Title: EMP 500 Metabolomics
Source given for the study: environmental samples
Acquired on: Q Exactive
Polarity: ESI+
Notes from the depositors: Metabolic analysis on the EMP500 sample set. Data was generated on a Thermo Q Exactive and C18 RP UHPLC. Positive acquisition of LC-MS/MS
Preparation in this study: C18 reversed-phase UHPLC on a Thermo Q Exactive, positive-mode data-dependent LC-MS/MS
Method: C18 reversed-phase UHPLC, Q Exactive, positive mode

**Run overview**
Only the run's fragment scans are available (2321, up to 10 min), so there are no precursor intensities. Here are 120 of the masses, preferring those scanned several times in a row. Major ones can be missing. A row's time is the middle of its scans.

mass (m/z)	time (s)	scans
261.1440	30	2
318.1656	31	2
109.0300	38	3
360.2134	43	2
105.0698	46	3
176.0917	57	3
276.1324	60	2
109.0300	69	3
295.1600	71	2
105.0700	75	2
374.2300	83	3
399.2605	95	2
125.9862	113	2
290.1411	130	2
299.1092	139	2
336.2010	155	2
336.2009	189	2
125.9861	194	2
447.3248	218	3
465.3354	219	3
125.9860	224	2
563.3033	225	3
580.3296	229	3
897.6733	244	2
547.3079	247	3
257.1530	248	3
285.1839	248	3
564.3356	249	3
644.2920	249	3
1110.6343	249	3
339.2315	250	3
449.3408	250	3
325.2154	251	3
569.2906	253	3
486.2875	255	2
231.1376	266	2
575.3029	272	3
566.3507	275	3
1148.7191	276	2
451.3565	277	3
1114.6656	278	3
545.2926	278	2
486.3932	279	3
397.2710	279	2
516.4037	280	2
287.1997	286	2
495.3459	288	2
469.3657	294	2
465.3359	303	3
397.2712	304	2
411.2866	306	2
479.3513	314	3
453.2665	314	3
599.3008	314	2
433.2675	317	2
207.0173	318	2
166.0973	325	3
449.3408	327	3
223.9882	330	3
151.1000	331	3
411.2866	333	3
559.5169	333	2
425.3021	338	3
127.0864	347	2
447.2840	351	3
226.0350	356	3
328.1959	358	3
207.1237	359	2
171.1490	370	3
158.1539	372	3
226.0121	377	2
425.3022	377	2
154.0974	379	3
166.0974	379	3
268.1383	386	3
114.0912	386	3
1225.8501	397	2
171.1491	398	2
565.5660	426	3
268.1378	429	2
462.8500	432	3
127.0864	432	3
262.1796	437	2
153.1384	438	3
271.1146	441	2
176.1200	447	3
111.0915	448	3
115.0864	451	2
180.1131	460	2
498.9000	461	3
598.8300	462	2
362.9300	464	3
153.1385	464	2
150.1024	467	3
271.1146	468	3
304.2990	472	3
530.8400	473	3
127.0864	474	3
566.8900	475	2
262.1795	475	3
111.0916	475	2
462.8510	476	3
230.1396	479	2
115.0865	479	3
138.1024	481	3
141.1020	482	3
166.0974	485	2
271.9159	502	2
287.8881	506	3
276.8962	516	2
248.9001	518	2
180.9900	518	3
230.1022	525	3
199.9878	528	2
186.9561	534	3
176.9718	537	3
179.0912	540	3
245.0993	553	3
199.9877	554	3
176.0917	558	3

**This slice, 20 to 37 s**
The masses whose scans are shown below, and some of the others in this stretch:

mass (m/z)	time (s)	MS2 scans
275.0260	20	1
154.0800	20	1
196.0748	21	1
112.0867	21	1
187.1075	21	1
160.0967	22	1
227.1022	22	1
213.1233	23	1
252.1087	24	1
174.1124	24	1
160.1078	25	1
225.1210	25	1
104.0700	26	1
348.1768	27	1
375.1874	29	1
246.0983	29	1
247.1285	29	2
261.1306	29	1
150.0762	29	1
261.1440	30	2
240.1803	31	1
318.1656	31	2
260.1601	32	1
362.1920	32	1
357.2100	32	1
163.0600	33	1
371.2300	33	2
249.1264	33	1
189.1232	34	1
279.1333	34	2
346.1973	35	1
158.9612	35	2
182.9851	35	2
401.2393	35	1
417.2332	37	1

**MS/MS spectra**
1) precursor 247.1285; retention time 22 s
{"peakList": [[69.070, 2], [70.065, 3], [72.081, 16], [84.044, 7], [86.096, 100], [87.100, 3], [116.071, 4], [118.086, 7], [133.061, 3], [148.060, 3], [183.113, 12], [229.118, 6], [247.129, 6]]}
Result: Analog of Leu-Glu (CC(C)CC(N)C(=O)NC(CCC(=O)O)C(=O)O); mass difference -14.0157, -CH2. (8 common, 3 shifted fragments) Ion C10H19N2O5+, neutral C10H18N2O5. Reads as one CH2 fewer (demethylated form or lower homolog). Treat the relationship as a lead only.
Peak formulas, by exact mass: m/z 69.070 C5H9+; m/z 70.065 C4H8N+; m/z 72.081 C4H10N+; m/z 84.044 C4H6NO+; m/z 86.096 C5H12N+; m/z 116.071 C5H10NO2+; m/z 118.086 C5H12NO2+; m/z 133.061 C4H9N2O3+; m/z 148.060 C5H10NO4+ loss of C5H9NO; m/z 229.118 C10H17N2O4+ loss of H2O; m/z 247.129 C10H19N2O5+ precursor

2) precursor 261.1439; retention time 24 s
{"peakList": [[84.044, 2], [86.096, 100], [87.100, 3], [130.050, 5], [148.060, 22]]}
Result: Putatively Leu-Glu (C11H20N2O5, [M+H]+): C(=O)(O)C(CCC(=O)O)NC(=O)C(N)CC(C)C The isomer Isoleucylglutamate (CCC(C)C(N)C(=O)NC(CCC(=O)O)C(=O)O) fits about as well. (Organic acids and derivatives / Carboxylic acids and derivatives).
Peak formulas, by exact mass: m/z 84.044 C4H6NO+; m/z 86.096 C5H12N+; m/z 130.050 C5H8NO3+; m/z 148.060 C5H10NO4+

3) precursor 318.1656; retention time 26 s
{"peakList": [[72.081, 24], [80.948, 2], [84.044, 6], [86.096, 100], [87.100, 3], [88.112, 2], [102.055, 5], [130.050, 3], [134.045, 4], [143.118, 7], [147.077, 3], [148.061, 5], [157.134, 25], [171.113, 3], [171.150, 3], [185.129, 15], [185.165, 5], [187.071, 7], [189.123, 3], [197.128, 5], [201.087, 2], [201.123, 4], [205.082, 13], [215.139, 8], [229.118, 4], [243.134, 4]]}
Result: Likely formula C13H23N3O6 ([M+H]+, ion C13H24N3O6+). (p = 0.96).
Peak formulas, by exact mass: m/z 72.081 C4H10N+; m/z 84.044 C4H6NO+; m/z 86.096 C5H12N+; m/z 102.055 C4H8NO2+; m/z 134.045 C4H8NO4+; m/z 143.118 C7H15N2O+; m/z 148.061 C5H10NO4+; m/z 157.134 C8H17N2O+; m/z 185.129 C9H17N2O2+; m/z 185.165 C10H21N2O+; m/z 187.071 C7H11N2O4+; m/z 197.128 C10H17N2O2+; m/z 205.082 C7H13N2O5+; m/z 215.139 C10H19N2O3+; m/z 229.118 C10H17N2O4+ loss of C3H7NO2; m/z 243.134 C11H19N2O4+ loss of C2H5NO2

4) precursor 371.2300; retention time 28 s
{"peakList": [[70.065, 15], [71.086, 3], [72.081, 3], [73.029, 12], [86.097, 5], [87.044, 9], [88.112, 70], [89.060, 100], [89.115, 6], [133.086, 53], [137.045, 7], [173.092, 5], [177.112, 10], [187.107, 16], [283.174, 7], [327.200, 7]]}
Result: Small ions: 133.086 C6H13O3+, 89.060 C4H9O2+, 88.112 C5H14N+, 87.044 C4H7O2+, 86.097 C5H12N+, 73.029 C3H5O2+, 70.065 C4H8N+. Formula: undetermined. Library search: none.

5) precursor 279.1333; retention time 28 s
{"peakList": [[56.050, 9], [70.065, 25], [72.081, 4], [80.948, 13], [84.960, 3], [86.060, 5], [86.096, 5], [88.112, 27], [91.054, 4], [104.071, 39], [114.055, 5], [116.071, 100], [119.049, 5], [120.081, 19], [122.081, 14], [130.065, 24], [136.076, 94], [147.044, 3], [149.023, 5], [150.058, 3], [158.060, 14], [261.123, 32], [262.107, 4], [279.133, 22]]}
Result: Likely formula C14H18N2O4 ([M+H]+, ion C14H19N2O4+). (p = 0.91). Likely class: Carboxylic acids and derivatives.
Peak formulas, by exact mass: m/z 56.050 C3H6N+; m/z 70.065 C4H8N+; m/z 72.081 C4H10N+; m/z 86.060 C4H8NO+; m/z 86.096 C5H12N+; m/z 88.112 C5H14N+; m/z 104.071 C4H10NO2+; m/z 114.055 C5H8NO2+; m/z 116.071 C5H10NO2+; m/z 119.049 C8H7O+; m/z 120.081 C8H10N+; m/z 122.081 C4H12NO3+; m/z 130.065 C9H8N+; m/z 136.076 C8H10NO+; m/z 149.023 C8H5O3+; m/z 158.060 C10H8NO+; m/z 261.123 C14H17N2O3+ loss of H2O; m/z 279.133 C14H19N2O4+ precursor

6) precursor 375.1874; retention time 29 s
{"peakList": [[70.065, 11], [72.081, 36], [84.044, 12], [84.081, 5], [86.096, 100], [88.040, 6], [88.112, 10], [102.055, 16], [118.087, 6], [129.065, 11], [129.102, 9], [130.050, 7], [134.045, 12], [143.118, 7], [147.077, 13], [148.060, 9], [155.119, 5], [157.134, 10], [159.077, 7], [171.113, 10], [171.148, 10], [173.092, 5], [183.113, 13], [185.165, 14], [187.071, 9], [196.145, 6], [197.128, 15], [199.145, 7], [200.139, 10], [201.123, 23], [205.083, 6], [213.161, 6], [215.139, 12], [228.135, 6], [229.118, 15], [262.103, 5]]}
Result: Likely formula C15H26N4O7 ([M+H]+, ion C15H27N4O7+). (p = 0.95). Likely class: Polypeptides.
Peak formulas, by exact mass: m/z 70.065 C4H8N+; m/z 72.081 C4H10N+; m/z 84.044 C4H6NO+; m/z 84.081 C5H10N+; m/z 86.096 C5H12N+; m/z 88.040 C3H6NO2+; m/z 88.112 C5H14N+; m/z 102.055 C4H8NO2+; m/z 118.087 C5H12NO2+; m/z 129.065 C5H9N2O2+; m/z 129.102 C6H13N2O+; m/z 130.050 C5H8NO3+; m/z 134.045 C4H8NO4+; m/z 143.118 C7H15N2O+; m/z 147.077 C5H11N2O3+; m/z 148.060 C5H10NO4+; m/z 155.119 C8H15N2O+; m/z 157.134 C8H17N2O+; m/z 159.077 C6H11N2O3+; m/z 171.113 C8H15N2O2+; m/z 171.148 C9H19N2O+; m/z 173.092 C7H13N2O3+; m/z 183.113 C9H15N2O2+; m/z 185.165 C10H21N2O+; m/z 187.071 C7H11N2O4+; m/z 196.145 C10H18N3O+; m/z 197.128 C10H17N2O2+; m/z 199.145 C10H19N2O2+; m/z 200.139 C9H18N3O2+; m/z 201.123 C9H17N2O3+; m/z 205.083 C7H13N2O5+; m/z 213.161 C11H21N2O2+; m/z 215.139 C10H19N2O3+; m/z 228.135 C10H18N3O3+; m/z 229.118 C10H17N2O4+; m/z 262.103 C9H16N3O6+

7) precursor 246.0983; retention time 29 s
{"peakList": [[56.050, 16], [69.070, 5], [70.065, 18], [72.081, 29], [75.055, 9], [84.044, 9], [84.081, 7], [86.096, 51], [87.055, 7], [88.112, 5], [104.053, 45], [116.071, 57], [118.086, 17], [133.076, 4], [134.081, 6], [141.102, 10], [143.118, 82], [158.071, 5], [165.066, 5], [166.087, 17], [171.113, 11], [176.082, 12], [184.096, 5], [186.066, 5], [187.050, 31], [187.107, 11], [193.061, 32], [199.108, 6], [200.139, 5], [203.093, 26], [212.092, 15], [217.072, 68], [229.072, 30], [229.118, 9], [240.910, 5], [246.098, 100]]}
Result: Likely formula C11H11N5O2 ([M+H]+, ion C11H12N5O2+).

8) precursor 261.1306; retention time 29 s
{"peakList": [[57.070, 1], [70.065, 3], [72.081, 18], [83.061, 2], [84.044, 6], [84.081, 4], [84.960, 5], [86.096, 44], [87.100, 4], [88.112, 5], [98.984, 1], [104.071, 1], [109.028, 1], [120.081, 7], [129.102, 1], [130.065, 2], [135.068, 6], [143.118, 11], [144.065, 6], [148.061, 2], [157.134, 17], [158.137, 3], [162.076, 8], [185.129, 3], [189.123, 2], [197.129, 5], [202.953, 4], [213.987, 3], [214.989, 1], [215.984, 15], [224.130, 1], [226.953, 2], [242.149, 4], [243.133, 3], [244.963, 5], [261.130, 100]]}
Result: Small ions: 157.134 C8H17N2O+, 143.118 C7H15N2O+, 120.081 C8H10N+, 88.112 C5H14N+, 86.096 C5H12N+, 84.081 C5H10N+, 84.044 C4H6NO+, 72.081 C4H10N+, 70.065 C4H8N+. Formula: undetermined. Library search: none.

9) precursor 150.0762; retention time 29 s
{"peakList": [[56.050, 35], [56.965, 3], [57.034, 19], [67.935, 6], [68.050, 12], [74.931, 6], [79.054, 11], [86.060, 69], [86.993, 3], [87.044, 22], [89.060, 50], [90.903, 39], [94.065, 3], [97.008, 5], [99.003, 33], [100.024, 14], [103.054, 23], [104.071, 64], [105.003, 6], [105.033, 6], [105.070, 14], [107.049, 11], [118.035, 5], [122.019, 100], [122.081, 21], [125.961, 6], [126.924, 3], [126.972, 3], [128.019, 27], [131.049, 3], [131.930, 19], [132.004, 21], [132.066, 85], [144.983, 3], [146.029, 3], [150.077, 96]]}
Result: Likely formula C5H11NO4 ([M+H]+, ion C5H12NO4+). (p = 0.99).
Peak formulas, by exact mass: m/z 56.050 C3H6N+ loss of C2H6O4; m/z 57.034 C3H5O+ loss of C2H7NO3; m/z 68.050 C4H6N+; m/z 86.060 C4H8NO+ loss of CH2O2 + H2O; m/z 87.044 C4H7O2+ loss of CH5NO2; m/z 89.060 C4H9O2+ loss of CH3NO2; m/z 104.071 C4H10NO2+ loss of CH2O2; m/z 122.081 C4H12NO3+ loss of CO; m/z 132.066 C5H10NO3+ loss of H2O; m/z 150.077 C5H12NO4+ precursor
Structure candidates for C5H11NO4 [M+H]+, most likely first: N-[1,3-dihydroxy-2-(hydroxymethyl)propan-2-yl]formamide, O=CNC(CO)(CO)CO (0.14); none of these (0.86)

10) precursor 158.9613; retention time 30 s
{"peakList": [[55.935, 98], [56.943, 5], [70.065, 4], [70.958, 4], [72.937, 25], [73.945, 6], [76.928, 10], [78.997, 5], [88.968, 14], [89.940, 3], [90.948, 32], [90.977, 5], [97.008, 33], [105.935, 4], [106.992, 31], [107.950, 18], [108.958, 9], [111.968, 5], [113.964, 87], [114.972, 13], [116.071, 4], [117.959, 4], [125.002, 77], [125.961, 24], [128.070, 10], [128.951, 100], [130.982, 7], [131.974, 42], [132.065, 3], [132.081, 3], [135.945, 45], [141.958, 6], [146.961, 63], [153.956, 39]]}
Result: Reads as inorganic or metal-containing ion. (p = 0.80)

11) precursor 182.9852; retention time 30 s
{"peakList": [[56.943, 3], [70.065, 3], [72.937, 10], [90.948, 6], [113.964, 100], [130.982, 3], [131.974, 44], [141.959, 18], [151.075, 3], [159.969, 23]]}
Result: Reads as inorganic or metal-containing ion. (p = 0.80)

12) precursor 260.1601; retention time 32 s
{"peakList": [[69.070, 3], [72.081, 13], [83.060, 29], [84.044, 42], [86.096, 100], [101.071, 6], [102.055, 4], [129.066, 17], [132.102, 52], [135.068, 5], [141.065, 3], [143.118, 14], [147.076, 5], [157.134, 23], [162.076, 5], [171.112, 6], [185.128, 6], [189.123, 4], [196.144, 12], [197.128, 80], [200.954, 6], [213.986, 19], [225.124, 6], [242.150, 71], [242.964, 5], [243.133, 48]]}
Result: Likely formula C11H21N3O4 ([M+H]+, ion C11H22N3O4+). (p = 0.97). Likely class: Carboxylic acids and derivatives.
Peak formulas, by exact mass: m/z 72.081 C4H10N+; m/z 83.060 C4H7N2+; m/z 84.044 C4H6NO+; m/z 86.096 C5H12N+; m/z 101.071 C4H9N2O+; m/z 102.055 C4H8NO2+; m/z 129.066 C5H9N2O2+; m/z 132.102 C6H14NO2+; m/z 143.118 C7H15N2O+; m/z 147.076 C5H11N2O3+; m/z 157.134 C8H17N2O+; m/z 162.076 C6H12NO4+ loss of C5H10N2; m/z 171.112 C8H15N2O2+ loss of C3H7NO2; m/z 185.128 C9H17N2O2+ loss of C2H5NO2; m/z 189.123 C8H17N2O3+ loss of C3H5NO; m/z 196.144 C10H18N3O+ loss of CH2O2 + H2O; m/z 197.128 C10H17N2O2+ loss of CH5NO2; m/z 225.124 C11H17N2O3+ loss of H2O + NH3; m/z 242.150 C11H20N3O3+ loss of H2O; m/z 243.133 C11H19N2O4+ loss of NH3
Structure candidates for C11H21N3O4 [M+H]+, most likely first: Gln-Ile, CCC(C)C(NC(=O)C(N)CCC(N)=O)C(=O)O (0.10); Gln-Leu, CC(C)CC(NC(=O)C(N)CCC(N)=O)C(=O)O (0.06); none of these (0.84)

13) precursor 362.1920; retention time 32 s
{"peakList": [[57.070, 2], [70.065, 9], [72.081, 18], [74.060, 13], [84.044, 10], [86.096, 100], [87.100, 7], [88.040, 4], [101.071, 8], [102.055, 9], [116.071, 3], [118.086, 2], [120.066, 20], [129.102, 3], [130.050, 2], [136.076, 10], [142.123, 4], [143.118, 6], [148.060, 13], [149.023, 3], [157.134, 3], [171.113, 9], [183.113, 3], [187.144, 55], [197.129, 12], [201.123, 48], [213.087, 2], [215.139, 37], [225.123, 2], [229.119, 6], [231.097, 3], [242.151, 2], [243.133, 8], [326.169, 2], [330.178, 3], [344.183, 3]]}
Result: Likely formula C15H27N3O7 ([M+H]+, ion C15H28N3O7+). (p = 0.98). Likely class: Polypeptides.
Peak formulas, by exact mass: m/z 70.065 C4H8N+; m/z 72.081 C4H10N+; m/z 74.060 C3H8NO+; m/z 84.044 C4H6NO+; m/z 86.096 C5H12N+; m/z 101.071 C4H9N2O+; m/z 102.055 C4H8NO2+; m/z 120.066 C4H10NO3+; m/z 136.076 C8H10NO+; m/z 143.118 C7H15N2O+; m/z 148.060 C5H10NO4+; m/z 171.113 C8H15N2O2+; m/z 187.144 C9H19N2O2+; m/z 197.129 C10H17N2O2+; m/z 201.123 C9H17N2O3+; m/z 215.139 C10H19N2O3+; m/z 229.119 C10H17N2O4+; m/z 243.133 C11H19N2O4+
Structure candidates for C15H27N3O7 [M+H]+, most likely first: Leu-Thr-Glu, CC(C)CC(N)C(=O)NC(C(=O)NC(CCC(=O)O)C(=O)O)C(C)O (0.12); Ile-Thr-Glu, CCC(C)C(N)C(=O)NC(C(=O)NC(CCC(=O)O)C(=O)O)C(C)O (0.09); none of these (0.79)

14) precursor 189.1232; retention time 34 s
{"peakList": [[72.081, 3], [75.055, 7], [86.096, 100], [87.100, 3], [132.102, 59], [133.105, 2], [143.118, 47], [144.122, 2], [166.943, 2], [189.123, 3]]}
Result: Likely formula C8H16N2O3 ([M+H]+, ion C8H17N2O3+). (p = 0.98). Likely class: Carboxylic acids and derivatives.
Peak formulas, by exact mass: m/z 75.055 C2H7N2O+; m/z 86.096 C5H12N+; m/z 132.102 C6H14NO2+ loss of C2H3NO; m/z 143.118 C7H15N2O+ loss of CH2O2; m/z 189.123 C8H17N2O3+ precursor
Structure candidates for C8H16N2O3 [M+H]+, most likely first: Gly-Ile, CCC(C)C(NC(=O)CN)C(=O)O (0.16); Gly-Leu, CC(C)CC(NC(=O)CN)C(=O)O (0.12); none of these (0.72)

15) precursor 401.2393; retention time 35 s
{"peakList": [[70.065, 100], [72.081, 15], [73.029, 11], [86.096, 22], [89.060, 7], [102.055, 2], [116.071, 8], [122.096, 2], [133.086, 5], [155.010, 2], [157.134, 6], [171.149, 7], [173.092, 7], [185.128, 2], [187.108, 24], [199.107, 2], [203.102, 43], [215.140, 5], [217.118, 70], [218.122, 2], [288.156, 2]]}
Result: Likely formula C18H32N4O6 ([M+H]+, ion C18H33N4O6+). (p = 0.97).
Peak formulas, by exact mass: m/z 70.065 C4H8N+; m/z 72.081 C4H10N+; m/z 73.029 C3H5O2+; m/z 86.096 C5H12N+; m/z 89.060 C4H9O2+; m/z 116.071 C5H10NO2+; m/z 133.086 C6H13O3+; m/z 157.134 C8H17N2O+; m/z 171.149 C9H19N2O+; m/z 173.092 C7H13N2O3+; m/z 187.108 C8H15N2O3+; m/z 203.102 C8H15N2O4+; m/z 215.140 C10H19N2O3+; m/z 217.118 C9H17N2O4+

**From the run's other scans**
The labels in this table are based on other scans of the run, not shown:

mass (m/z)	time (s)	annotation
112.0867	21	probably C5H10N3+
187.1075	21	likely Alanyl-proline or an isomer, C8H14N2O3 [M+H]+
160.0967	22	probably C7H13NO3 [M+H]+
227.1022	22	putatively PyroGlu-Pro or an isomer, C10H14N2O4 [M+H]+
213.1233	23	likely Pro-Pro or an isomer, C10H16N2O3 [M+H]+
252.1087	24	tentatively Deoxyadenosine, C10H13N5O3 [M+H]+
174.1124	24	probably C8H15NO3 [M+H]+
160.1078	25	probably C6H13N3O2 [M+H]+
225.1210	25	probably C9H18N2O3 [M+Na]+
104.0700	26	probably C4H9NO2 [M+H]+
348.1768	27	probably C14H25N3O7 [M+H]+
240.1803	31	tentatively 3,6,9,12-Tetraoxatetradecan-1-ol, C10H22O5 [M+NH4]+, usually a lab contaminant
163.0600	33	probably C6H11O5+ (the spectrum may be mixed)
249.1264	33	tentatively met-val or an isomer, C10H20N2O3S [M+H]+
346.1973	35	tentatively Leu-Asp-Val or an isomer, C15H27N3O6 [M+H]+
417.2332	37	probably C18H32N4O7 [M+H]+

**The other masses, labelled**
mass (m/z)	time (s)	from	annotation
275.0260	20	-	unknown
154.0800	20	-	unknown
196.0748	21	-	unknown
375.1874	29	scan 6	probably C15H26N4O7 [M+H]+
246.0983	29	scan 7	probably C11H11N5O2 [M+H]+
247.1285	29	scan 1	C10H19N2O5+
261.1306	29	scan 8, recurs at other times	unknown (perhaps background, or a peak's tail)
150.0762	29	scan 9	probably C5H11NO4 [M+H]+
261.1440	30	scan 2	putatively Leu-Glu or an isomer, C11H20N2O5 [M+H]+
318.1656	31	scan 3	probably C13H23N3O6 [M+H]+
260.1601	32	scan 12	probably C11H21N3O4 [M+H]+
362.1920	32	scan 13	probably C15H27N3O7 [M+H]+
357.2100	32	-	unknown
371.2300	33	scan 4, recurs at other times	unknown (perhaps background, or a peak's tail)
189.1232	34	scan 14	probably C8H16N2O3 [M+H]+
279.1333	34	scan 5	probably C14H18N2O4 [M+H]+
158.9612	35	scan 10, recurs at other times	probably an inorganic or metal-containing ion (perhaps background, or a peak's tail)
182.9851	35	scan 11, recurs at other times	probably an inorganic or metal-containing ion (perhaps background, or a peak's tail)
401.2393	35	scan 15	probably C18H32N4O6 [M+H]+